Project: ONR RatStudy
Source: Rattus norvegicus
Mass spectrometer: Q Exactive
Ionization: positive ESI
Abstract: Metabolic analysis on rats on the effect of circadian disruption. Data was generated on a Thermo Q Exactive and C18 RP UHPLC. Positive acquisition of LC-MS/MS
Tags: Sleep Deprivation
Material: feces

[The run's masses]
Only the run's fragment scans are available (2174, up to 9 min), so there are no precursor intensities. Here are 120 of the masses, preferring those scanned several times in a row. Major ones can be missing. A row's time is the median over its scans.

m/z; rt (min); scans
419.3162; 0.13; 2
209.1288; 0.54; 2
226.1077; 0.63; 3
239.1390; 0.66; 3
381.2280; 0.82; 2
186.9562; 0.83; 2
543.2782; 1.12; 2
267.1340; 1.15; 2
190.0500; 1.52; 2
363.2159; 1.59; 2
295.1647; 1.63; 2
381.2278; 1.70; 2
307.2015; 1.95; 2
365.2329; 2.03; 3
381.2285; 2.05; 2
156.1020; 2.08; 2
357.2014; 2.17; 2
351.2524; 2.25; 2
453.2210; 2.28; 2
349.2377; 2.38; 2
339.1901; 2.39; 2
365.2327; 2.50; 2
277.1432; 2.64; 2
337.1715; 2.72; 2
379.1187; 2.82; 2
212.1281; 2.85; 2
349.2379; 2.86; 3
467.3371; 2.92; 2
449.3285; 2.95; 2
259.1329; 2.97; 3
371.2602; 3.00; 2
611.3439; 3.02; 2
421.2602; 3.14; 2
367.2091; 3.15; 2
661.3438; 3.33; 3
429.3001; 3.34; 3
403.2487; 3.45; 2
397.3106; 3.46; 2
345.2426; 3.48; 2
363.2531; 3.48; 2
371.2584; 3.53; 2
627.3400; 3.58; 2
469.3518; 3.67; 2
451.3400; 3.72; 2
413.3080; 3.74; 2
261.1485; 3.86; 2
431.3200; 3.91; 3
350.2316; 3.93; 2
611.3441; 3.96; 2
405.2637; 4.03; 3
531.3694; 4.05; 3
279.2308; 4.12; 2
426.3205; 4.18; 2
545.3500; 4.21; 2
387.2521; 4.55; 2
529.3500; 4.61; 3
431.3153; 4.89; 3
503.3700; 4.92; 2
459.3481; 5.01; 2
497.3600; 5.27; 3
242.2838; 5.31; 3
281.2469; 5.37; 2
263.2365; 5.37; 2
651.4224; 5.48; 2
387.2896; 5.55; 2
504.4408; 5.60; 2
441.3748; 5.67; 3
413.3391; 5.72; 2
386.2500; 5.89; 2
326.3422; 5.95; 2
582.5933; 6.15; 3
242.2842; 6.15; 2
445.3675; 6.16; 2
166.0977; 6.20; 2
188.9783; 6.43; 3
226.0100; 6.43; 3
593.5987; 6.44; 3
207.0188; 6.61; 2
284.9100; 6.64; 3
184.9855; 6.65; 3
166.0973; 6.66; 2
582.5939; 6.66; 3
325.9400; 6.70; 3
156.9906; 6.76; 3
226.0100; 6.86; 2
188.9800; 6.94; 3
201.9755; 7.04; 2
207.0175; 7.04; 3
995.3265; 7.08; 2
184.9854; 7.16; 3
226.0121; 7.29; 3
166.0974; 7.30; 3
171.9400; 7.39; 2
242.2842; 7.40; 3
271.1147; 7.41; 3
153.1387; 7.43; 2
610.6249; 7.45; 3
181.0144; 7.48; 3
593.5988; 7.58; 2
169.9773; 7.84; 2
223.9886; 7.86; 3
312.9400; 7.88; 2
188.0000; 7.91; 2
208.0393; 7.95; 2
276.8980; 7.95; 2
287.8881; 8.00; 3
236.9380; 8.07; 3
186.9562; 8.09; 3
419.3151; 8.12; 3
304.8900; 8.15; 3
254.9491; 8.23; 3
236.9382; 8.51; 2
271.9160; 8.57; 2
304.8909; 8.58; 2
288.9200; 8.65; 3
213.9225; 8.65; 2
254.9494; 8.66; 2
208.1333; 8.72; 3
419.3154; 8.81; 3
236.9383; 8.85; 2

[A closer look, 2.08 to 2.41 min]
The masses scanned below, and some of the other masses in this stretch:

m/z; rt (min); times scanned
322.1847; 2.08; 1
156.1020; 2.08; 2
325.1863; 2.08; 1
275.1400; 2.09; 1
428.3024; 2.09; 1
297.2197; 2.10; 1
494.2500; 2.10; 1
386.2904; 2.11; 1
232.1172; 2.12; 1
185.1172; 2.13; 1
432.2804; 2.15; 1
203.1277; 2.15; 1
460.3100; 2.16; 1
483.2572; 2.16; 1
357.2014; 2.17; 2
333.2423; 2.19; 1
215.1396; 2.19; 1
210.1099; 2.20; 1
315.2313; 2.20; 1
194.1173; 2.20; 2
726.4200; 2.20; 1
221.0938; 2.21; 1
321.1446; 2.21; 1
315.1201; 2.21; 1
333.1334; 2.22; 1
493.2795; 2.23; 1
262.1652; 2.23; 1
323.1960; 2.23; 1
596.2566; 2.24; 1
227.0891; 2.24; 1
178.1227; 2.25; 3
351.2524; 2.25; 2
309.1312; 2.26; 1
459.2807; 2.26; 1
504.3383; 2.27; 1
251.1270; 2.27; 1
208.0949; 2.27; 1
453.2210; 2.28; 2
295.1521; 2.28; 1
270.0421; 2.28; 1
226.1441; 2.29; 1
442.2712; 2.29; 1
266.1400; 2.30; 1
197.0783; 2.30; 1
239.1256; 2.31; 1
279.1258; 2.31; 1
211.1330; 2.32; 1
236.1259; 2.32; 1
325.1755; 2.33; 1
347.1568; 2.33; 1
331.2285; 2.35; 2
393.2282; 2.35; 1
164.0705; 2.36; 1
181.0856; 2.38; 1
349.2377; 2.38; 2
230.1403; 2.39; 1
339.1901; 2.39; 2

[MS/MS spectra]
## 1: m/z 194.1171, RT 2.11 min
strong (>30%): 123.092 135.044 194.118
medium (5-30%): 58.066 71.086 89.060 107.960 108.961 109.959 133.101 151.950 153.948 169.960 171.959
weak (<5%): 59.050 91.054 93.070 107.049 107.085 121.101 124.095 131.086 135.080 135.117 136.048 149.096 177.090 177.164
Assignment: The ion is C11H16NO2+. A better scan would help confirm this.

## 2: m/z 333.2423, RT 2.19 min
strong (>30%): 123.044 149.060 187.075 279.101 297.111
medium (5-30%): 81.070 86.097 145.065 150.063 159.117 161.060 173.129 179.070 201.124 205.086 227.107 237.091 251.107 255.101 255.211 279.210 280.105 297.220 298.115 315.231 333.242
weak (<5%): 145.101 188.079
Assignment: C21H33O3+; most likely C21H32O3 as [M+H]+. No structure assigned. Much of the strong signal is not assigned to this ion.

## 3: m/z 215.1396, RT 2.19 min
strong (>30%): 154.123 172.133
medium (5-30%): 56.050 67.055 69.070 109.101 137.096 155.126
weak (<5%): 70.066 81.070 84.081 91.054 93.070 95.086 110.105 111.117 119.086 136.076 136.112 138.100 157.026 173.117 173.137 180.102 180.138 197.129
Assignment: Likely Dethiobiotin, CC1NC(=O)NC1CCCCCC(=O)O (C10H18N2O3, [M+H]+). Confidence 0.78.
Ranked candidates for C10H18N2O3 [M+H]+: Dethiobiotin, CC1NC(=O)NC1CCCCCC(=O)O, p=0.78; something else, p=0.22
Annotated peaks: 56.050 C3H6N+ (C7H13NO3 lost); 67.055 C5H7+ (C5H12N2O3 lost); 69.070 C5H9+ (C5H10N2O3 lost); 95.086 C7H11+ (C3H8N2O3 lost); 109.101 C8H13+ (C2H6N2O3 lost); 137.096 C9H13O+ (CH6N2O2 lost); 154.123 C9H16NO+ (CH3NO2 lost); 172.133 C9H18NO2+ (HNCO lost)

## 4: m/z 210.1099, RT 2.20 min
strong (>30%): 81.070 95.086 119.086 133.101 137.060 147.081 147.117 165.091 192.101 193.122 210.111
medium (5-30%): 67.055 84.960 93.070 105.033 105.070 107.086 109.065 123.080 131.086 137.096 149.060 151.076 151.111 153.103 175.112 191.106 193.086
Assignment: Ion formula probably C9H17NNaO3+. This ion alone may not settle the call. Confidence 0.72.
Annotated peaks: 67.055 C5H7+ (C4H10NNaO3 lost); 81.070 C6H9+ (C3H8NNaO3 lost); 93.070 C7H9+; 95.086 C7H11+ (C2H6NNaO3 lost); 105.033 C7H5O+; 105.070 C8H9+; 107.086 C8H11+; 109.065 C7H9O+; 119.086 C9H11+; 123.080 C8H11O+; 137.060 C8H9O2+; 137.096 C9H13O+; 151.076 C9H11O2+; 210.111 C9H17NNaO3+ (precursor)

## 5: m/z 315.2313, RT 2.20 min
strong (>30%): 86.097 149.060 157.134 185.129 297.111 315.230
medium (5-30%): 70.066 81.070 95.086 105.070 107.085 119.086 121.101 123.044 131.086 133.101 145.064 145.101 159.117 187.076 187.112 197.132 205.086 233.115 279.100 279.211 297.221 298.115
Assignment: Comes out with scan 2, and together they fit one molecule, C21H32O3, as [M+H]+ there and [M+H-H2O]+ here. From this scan alone: Neutral losses: H2O to 297.221, 2 H2O to 279.211. By mass alone: 159.117 C12H15+, 145.101 C11H13+, 131.086 C10H11+, 119.086 C9H11+, 107.085 C8H11+, 105.070 C8H9+, 95.086 C7H11+, 86.097 C5H12N+, 81.070 C6H9+, 70.066 C4H8N+.

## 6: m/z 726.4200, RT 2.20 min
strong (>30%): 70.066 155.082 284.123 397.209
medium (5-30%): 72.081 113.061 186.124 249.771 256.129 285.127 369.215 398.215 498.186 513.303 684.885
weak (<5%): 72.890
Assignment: By mass alone: 72.081 C4H10N+, 70.066 C4H8N+.

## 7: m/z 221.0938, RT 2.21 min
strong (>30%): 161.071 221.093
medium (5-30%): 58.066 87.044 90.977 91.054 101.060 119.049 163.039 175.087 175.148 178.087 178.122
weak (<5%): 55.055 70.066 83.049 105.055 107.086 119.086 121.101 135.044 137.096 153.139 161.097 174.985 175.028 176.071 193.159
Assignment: C11H13N2O3+; most likely C11H12N2O3 as [M+H]+. No structure assigned. Confidence 0.81.
Annotated peaks: 55.055 C4H7+ (C7H6N2O3 lost); 58.066 C3H8N+ (C8H5NO3 lost); 70.066 C4H8N+ (C7H5NO3 lost); 83.049 C5H7O+ (C6H6N2O2 lost); 87.044 C4H7O2+ (C7H6N2O lost); 91.054 C7H7+ (C4H6N2O3 lost); 101.060 C5H9O2+ (C6H4N2O lost); 105.055 C4H9O3+ (C7H4N2 lost); 107.086 C8H11+ (C3H2N2O3 lost); 119.049 C8H7O+ (C3H6N2O2 lost); 119.086 C9H11+ (C2H2N2O3 lost); 135.044 C8H7O2+ (C3H6N2O lost); 137.096 C9H13O+ (C2N2O2 lost); 161.071 C9H9N2O+ (C2H4O2 lost); 163.039 C9H7O3+ (C2H6N2 lost); 175.087 C10H11N2O+ (CH2O2 lost); 176.071 C10H10NO2+ (CH3NO lost); 178.087 C10H12NO2+ (HNCO lost); 221.093 C11H13N2O3+ (precursor)

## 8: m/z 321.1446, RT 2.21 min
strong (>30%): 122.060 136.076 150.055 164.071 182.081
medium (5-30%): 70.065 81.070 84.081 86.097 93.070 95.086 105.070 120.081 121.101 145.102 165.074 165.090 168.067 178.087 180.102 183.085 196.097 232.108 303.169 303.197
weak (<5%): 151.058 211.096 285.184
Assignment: Ion formula probably C16H21N2O5+. This spectrum alone may not be enough to confirm it. Confidence 0.65.
Annotated peaks: 70.065 C4H8N+; 81.070 C6H9+; 84.081 C5H10N+; 86.097 C5H12N+; 93.070 C7H9+; 95.086 C7H11+; 105.070 C8H9+; 120.081 C8H10N+; 122.060 C7H8NO+ (C9H13NO4 lost); 136.076 C8H10NO+ (C8H11NO4 lost); 145.102 C11H13+ (C5H8N2O5 lost); 150.055 C8H8NO2+ (C8H13NO3 lost); 164.071 C9H10NO2+ (C7H11NO3 lost); 165.090 C10H13O2+ (C6H8N2O3 lost); 168.067 C8H10NO3+ (C8H11NO2 lost); 178.087 C10H12NO2+ (C6H9NO3 lost); 180.102 C10H14NO2+ (C6H7NO3 lost); 182.081 C9H12NO3+ (C7H9NO2 lost); 196.097 C10H14NO3+ (C6H7NO2 lost)

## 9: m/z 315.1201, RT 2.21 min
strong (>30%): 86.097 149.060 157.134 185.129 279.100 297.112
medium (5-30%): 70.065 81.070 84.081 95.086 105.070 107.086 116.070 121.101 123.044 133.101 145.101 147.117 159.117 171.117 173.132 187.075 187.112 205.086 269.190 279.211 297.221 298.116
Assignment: Neutral losses: 2 H2O to 279.100. By mass alone: 173.132 C13H17+, 171.117 C13H15+, 159.117 C12H15+, 147.117 C11H15+, 145.101 C11H13+, 116.070 C5H10NO2+, 107.086 C8H11+, 105.070 C8H9+, 95.086 C7H11+, 86.097 C5H12N+, 84.081 C5H10N+, 81.070 C6H9+, 70.065 C4H8N+. Tentative formulas, best first: C13H19N2O7+, score 0.12.

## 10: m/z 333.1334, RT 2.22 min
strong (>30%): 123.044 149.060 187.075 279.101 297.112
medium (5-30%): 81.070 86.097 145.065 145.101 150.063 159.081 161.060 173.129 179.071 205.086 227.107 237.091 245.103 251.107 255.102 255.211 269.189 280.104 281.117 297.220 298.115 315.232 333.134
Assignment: Neutral losses: 2 H2O to 297.112, 3 H2O to 279.101, C6H10O4 to 187.075. By mass alone: 145.101 C11H13+, 86.097 C5H12N+, 81.070 C6H9+.

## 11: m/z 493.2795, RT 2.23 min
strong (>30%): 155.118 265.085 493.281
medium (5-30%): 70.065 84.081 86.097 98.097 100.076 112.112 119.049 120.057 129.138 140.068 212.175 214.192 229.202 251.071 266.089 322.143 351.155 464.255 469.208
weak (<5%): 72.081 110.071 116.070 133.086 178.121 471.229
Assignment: [M+H]+ of C28H36N4O4; a weak lead is O=C1C2c3cc(ccc3OC2c2ccc(O)cc2)C2CC(O)=NCCCN1CCCCNCCCN2 or something close to it. Confidence 0.51.
Ranked candidates for C28H36N4O4 [M+H]+: O=C1C2c3cc(ccc3OC2c2ccc(O)cc2)C2CC(O)=NCCCN1CCCCNCCCN2, p=0.35; O=C1CC2NCCCNCCCCN(CCCN1)C(=O)C=Cc1ccc(O)c(c1)Oc1ccc2cc1, p=0.12; O=C1CC2NCCCNCCCCN(CCCN1)C(=O)C1c3c(cccc32)OC1c1ccc(O)cc1, p=0.11; O=C1CC2NCCCCNCCCN(CCCN1)C(=O)C1c3cc2ccc3OC1c1ccc(O)cc1, p=0.06; something else, p=0.36
Annotated peaks: 70.065 C4H8N+; 72.081 C4H10N+; 84.081 C5H10N+; 86.097 C5H12N+; 98.097 C6H12N+; 100.076 C5H10NO+; 110.071 C5H8N3+; 112.112 C7H14N+; 116.070 C5H10NO2+; 119.049 C8H7O+; 129.138 C7H17N2+; 155.118 C8H15N2O+; 212.175 C11H22N3O+; 214.192 C11H24N3O+; 229.202 C11H25N4O+; 251.071 C16H11O3+; 265.085 C17H13O3+; 464.255 C27H34N3O4+ (CH3N lost); 493.281 C28H37N4O4+ (precursor)

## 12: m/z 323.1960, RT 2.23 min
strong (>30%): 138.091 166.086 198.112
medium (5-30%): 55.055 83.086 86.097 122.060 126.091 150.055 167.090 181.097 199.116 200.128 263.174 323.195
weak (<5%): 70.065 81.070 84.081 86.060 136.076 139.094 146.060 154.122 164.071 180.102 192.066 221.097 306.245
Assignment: Ion formula probably C17H27N2O4+. This spectrum alone may not be enough to confirm it. Confidence 0.60.
Annotated peaks: 55.055 C4H7+; 83.086 C6H11+; 84.081 C5H10N+; 86.097 C5H12N+; 122.060 C7H8NO+; 126.091 C7H12NO+ (C10H15NO3 lost); 138.091 C8H12NO+ (C9H15NO3 lost); 150.055 C8H8NO2+ (C9H19NO2 lost); 164.071 C9H10NO2+ (C8H17NO2 lost); 166.086 C9H12NO2+ (C8H15NO2 lost); 181.097 C9H13N2O2+ (C8H14O2 lost); 198.112 C10H16NO3+ (C7H11NO lost); 200.128 C10H18NO3+ (C7H9NO lost); 263.174 C15H23N2O2+ (C2H4O2 lost); 323.195 C17H27N2O4+ (precursor)

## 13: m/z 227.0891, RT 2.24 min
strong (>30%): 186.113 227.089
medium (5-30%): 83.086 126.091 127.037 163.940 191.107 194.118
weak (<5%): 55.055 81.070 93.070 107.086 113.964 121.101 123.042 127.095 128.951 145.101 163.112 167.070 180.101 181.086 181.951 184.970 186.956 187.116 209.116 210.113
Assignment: Ion formula probably C9H16NaO5+.

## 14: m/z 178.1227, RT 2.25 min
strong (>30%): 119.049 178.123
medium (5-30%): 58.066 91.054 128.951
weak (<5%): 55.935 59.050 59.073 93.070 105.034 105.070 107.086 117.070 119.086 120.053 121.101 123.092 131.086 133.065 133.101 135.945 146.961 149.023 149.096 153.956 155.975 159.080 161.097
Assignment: [M]+ of C11H16NO; best candidate, uncertain: trimethyl(phenacyl)azanium, C[N+](C)(C)CC(=O)c1ccccc1. Confidence 0.61.
Ranked candidates for C11H16NO [M]+: trimethyl(phenacyl)azanium, C[N+](C)(C)CC(=O)c1ccccc1, p=0.61; something else, p=0.39
Annotated peaks: 58.066 C3H8N+ (C8H8O lost); 59.050 C3H7O+ (C8H9N lost); 91.054 C7H7+ (C4H9NO lost); 105.070 C8H9+ (C3H7NO lost); 119.049 C8H7O+ (C3H9N lost); 119.086 C9H11+ (C2H5NO lost); 131.086 C10H11+ (CH5NO lost); 178.123 C11H16NO+ (precursor)

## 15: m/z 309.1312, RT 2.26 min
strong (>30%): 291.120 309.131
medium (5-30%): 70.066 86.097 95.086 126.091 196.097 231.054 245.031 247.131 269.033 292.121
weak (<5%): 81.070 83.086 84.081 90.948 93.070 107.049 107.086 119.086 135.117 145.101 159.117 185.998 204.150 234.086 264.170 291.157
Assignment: Neutral losses: H2O to 291.120. By mass alone: 159.117 C12H15+, 145.101 C11H13+, 135.117 C10H15+, 119.086 C9H11+, 107.086 C8H11+, 95.086 C7H11+, 93.070 C7H9+, 86.097 C5H12N+, 84.081 C5H10N+, 83.086 C6H11+, 81.070 C6H9+, 70.066 C4H8N+.

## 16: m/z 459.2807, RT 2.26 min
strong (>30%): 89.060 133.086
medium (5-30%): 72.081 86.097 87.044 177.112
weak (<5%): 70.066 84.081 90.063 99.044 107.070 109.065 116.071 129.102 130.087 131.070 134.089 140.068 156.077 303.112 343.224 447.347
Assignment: Likely decaethylene glycol, OCCOCCOCCOCCOCCOCCOCCOCCOCCOCCO (C20H42O11, [M+H]+). Confidence 0.90. Class: Organooxygen compounds.
Ranked candidates for C20H42O11 [M+H]+: decaethylene glycol, OCCOCCOCCOCCOCCOCCOCCOCCOCCOCCO, p=0.90; something else, p=0.10
Annotated peaks: 87.044 C4H7O2+; 89.060 C4H9O2+ (*CCOCCO); 177.112 C8H17O4+ (*CCOCCOCCOCCO)

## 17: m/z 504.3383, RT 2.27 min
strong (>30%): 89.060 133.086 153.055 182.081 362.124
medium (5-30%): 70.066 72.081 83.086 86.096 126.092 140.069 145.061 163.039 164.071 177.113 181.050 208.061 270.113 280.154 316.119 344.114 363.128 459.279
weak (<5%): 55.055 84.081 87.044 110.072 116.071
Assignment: The ion is C22H50NO11+. Confidence 0.95. Class: Organooxygen compounds. A better scan would help confirm this.
Annotated peaks: 55.055 C4H7+; 83.086 C6H11+; 89.060 C4H9O2+; 153.055 C8H9O3+; 163.039 C9H7O3+; 164.071 C9H10NO2+; 177.113 C8H17O4+; 181.050 C9H9O4+; 182.081 C9H12NO3+; 208.061 C10H10NO4+; 459.279 C20H43O11+ (C2H7N lost)

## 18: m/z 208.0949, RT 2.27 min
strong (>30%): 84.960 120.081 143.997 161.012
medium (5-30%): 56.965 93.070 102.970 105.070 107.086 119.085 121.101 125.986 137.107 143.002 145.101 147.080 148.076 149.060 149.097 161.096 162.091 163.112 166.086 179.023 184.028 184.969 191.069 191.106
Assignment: The ion is C11H14NO3+. A better scan would help confirm this. Much of the strong signal is not assigned to this ion.

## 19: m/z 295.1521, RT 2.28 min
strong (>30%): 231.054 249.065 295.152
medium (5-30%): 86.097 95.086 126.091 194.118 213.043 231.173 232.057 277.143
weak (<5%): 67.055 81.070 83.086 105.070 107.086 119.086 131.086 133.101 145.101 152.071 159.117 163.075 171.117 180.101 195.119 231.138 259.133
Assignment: Ion formula probably C14H24NaO5+. This ion alone may not settle the call. Much of the strong signal is not assigned to this ion.

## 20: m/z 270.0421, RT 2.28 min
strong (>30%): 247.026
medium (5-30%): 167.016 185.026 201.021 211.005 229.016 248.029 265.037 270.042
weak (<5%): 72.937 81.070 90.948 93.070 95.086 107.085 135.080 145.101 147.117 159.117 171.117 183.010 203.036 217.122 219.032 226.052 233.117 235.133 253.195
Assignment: Reads as iron adduct ion (FeC10H16NO4+). Confidence 0.66.

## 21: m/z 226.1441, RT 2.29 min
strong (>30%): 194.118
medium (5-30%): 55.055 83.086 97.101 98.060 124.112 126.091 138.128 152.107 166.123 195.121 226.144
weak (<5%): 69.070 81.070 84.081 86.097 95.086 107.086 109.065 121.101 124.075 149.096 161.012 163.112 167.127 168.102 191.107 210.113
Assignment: C12H20NO3+; most likely C12H19NO3 as [M+H]+. No structure assigned. Confidence 0.87.
Annotated peaks: 55.055 C4H7+ (C8H13NO3 lost); 83.086 C6H11+ (C6H9NO3 lost); 97.101 C7H13+ (C5H7NO3 lost); 98.060 C5H8NO+ (C7H12O2 lost); 124.112 C8H14N+ (C4H6O3 lost); 126.091 C7H12NO+ (C5H8O2 lost); 138.128 C9H16N+ (C3H4O3 lost); 152.107 C9H14NO+ (C3H6O2 lost); 166.123 C10H16NO+ (C2H4O2 lost); 191.107 C12H15O2+ (H2O + NH3 lost); 194.118 C11H16NO2+ (CH4O lost); 226.144 C12H20NO3+ (precursor)

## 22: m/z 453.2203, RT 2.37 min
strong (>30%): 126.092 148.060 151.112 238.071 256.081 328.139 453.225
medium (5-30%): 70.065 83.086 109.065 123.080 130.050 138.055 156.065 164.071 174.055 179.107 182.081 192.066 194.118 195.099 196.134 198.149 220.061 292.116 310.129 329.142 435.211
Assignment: C22H33N2O8+; most likely C22H32N2O8 as [M+H]+. No structure assigned. Confidence 0.77.
Annotated peaks: 70.065 C4H8N+; 83.086 C6H11+; 109.065 C7H9O+; 123.080 C8H11O+; 126.092 C7H12NO+; 130.050 C5H8NO3+; 138.055 C7H8NO2+; 148.060 C5H10NO4+; 151.112 C10H15O+; 156.065 C7H10NO3+; 164.071 C9H10NO2+; 174.055 C10H8NO2+; 179.107 C11H15O2+; 182.081 C9H12NO3+; 192.066 C10H10NO3+; 194.118 C11H16NO2+; 195.099 C6H15N2O5+; 196.134 C11H18NO2+; 198.149 C11H20NO2+; 220.061 C11H10NO4+; 238.071 C11H12NO5+; 256.081 C11H14NO6+ (C11H19NO2 lost); 310.129 C15H20NO6+ (C7H13NO2 lost); 328.139 C15H22NO7+ (C7H11NO lost); 435.211 C22H31N2O7+ (H2O lost); 453.225 C22H33N2O8+ (precursor)

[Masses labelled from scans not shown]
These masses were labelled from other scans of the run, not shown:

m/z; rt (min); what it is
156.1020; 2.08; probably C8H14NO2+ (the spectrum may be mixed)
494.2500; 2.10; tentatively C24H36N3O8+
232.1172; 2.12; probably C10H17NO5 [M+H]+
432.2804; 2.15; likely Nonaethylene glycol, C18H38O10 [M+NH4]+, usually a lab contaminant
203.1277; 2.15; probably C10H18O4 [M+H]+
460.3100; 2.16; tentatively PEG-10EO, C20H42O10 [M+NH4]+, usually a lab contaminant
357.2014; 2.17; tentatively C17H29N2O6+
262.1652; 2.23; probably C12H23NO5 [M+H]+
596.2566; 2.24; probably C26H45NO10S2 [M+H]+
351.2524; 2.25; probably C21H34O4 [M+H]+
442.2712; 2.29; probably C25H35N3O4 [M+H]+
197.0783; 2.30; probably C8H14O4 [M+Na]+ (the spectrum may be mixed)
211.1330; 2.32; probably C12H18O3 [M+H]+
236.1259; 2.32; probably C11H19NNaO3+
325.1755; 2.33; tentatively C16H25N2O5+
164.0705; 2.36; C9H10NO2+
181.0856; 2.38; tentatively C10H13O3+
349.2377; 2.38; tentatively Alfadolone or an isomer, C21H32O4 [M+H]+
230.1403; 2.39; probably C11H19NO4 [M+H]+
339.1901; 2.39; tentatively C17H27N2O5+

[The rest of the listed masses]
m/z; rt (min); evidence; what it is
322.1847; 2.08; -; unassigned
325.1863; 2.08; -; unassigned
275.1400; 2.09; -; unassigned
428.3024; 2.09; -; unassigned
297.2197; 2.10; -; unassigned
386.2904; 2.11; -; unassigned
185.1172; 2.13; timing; probably [M+H-H2O]+ of the molecule that gives 203.1277 (C10H18O4)
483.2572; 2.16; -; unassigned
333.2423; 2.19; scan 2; probably C21H32O3 [M+H]+ (the spectrum may be mixed)
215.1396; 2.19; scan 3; likely Dethiobiotin, C10H18N2O3 [M+H]+
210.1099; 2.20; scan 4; tentatively C9H17NNaO3+
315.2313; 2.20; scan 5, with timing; probably [M+H-2H2O]+ of the molecule that gives 351.2524 (C21H34O4)
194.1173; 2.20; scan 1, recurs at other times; probably C11H16NO2+ (perhaps background, or a peak's tail)
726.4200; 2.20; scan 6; unassigned
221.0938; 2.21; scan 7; probably C11H12N2O3 [M+H]+
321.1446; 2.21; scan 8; tentatively C16H21N2O5+
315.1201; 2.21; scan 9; unassigned
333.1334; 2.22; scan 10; unassigned
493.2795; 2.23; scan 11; tentatively O=C1C2c3cc(ccc3OC2c2ccc(O)cc2)C2CC(O)=NCCCN1CCCCNCCCN2 or an isomer, C28H36N4O4 [M+H]+
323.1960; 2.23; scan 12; tentatively C17H27N2O4+
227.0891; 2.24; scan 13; tentatively C9H16NaO5+
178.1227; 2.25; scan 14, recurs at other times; tentatively trimethyl(phenacyl)azanium, C11H16NO [M]+ (perhaps background, or a peak's tail)
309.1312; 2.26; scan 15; unassigned
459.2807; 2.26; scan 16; likely decaethylene glycol, C20H42O11 [M+H]+, usually a lab contaminant
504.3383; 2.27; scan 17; probably C22H50NO11+
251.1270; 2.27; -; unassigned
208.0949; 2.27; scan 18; probably C11H14NO3+ (the spectrum may be mixed)
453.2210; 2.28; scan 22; probably C22H32N2O8 [M+H]+
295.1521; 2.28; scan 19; tentatively C14H24NaO5+ (the spectrum may be mixed)
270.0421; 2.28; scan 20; probably an iron adduct ion
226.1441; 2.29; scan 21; probably C12H19NO3 [M+H]+
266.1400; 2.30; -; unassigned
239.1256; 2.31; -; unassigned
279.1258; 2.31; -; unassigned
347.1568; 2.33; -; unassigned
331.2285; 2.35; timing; probably [M+H-H2O]+ of the molecule that gives 349.2377 (tentatively Alfadolone or an isomer)
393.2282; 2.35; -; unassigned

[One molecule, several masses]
- At 2.15 min, 2 masses probably come from one molecule, C10H18O4: 203.1277 [M+H]+ and 185.1172 [M+H-H2O]+.
- At 2.25 min, 2 masses probably come from one molecule, C21H34O4: 351.2524 [M+H]+ and 315.2313 [M+H-2H2O]+.
- At 2.38 min, 2 masses probably come from one molecule, tentatively Alfadolone or an isomer (C21H32O4): 349.2377 [M+H]+ and 331.2285 [M+H-H2O]+.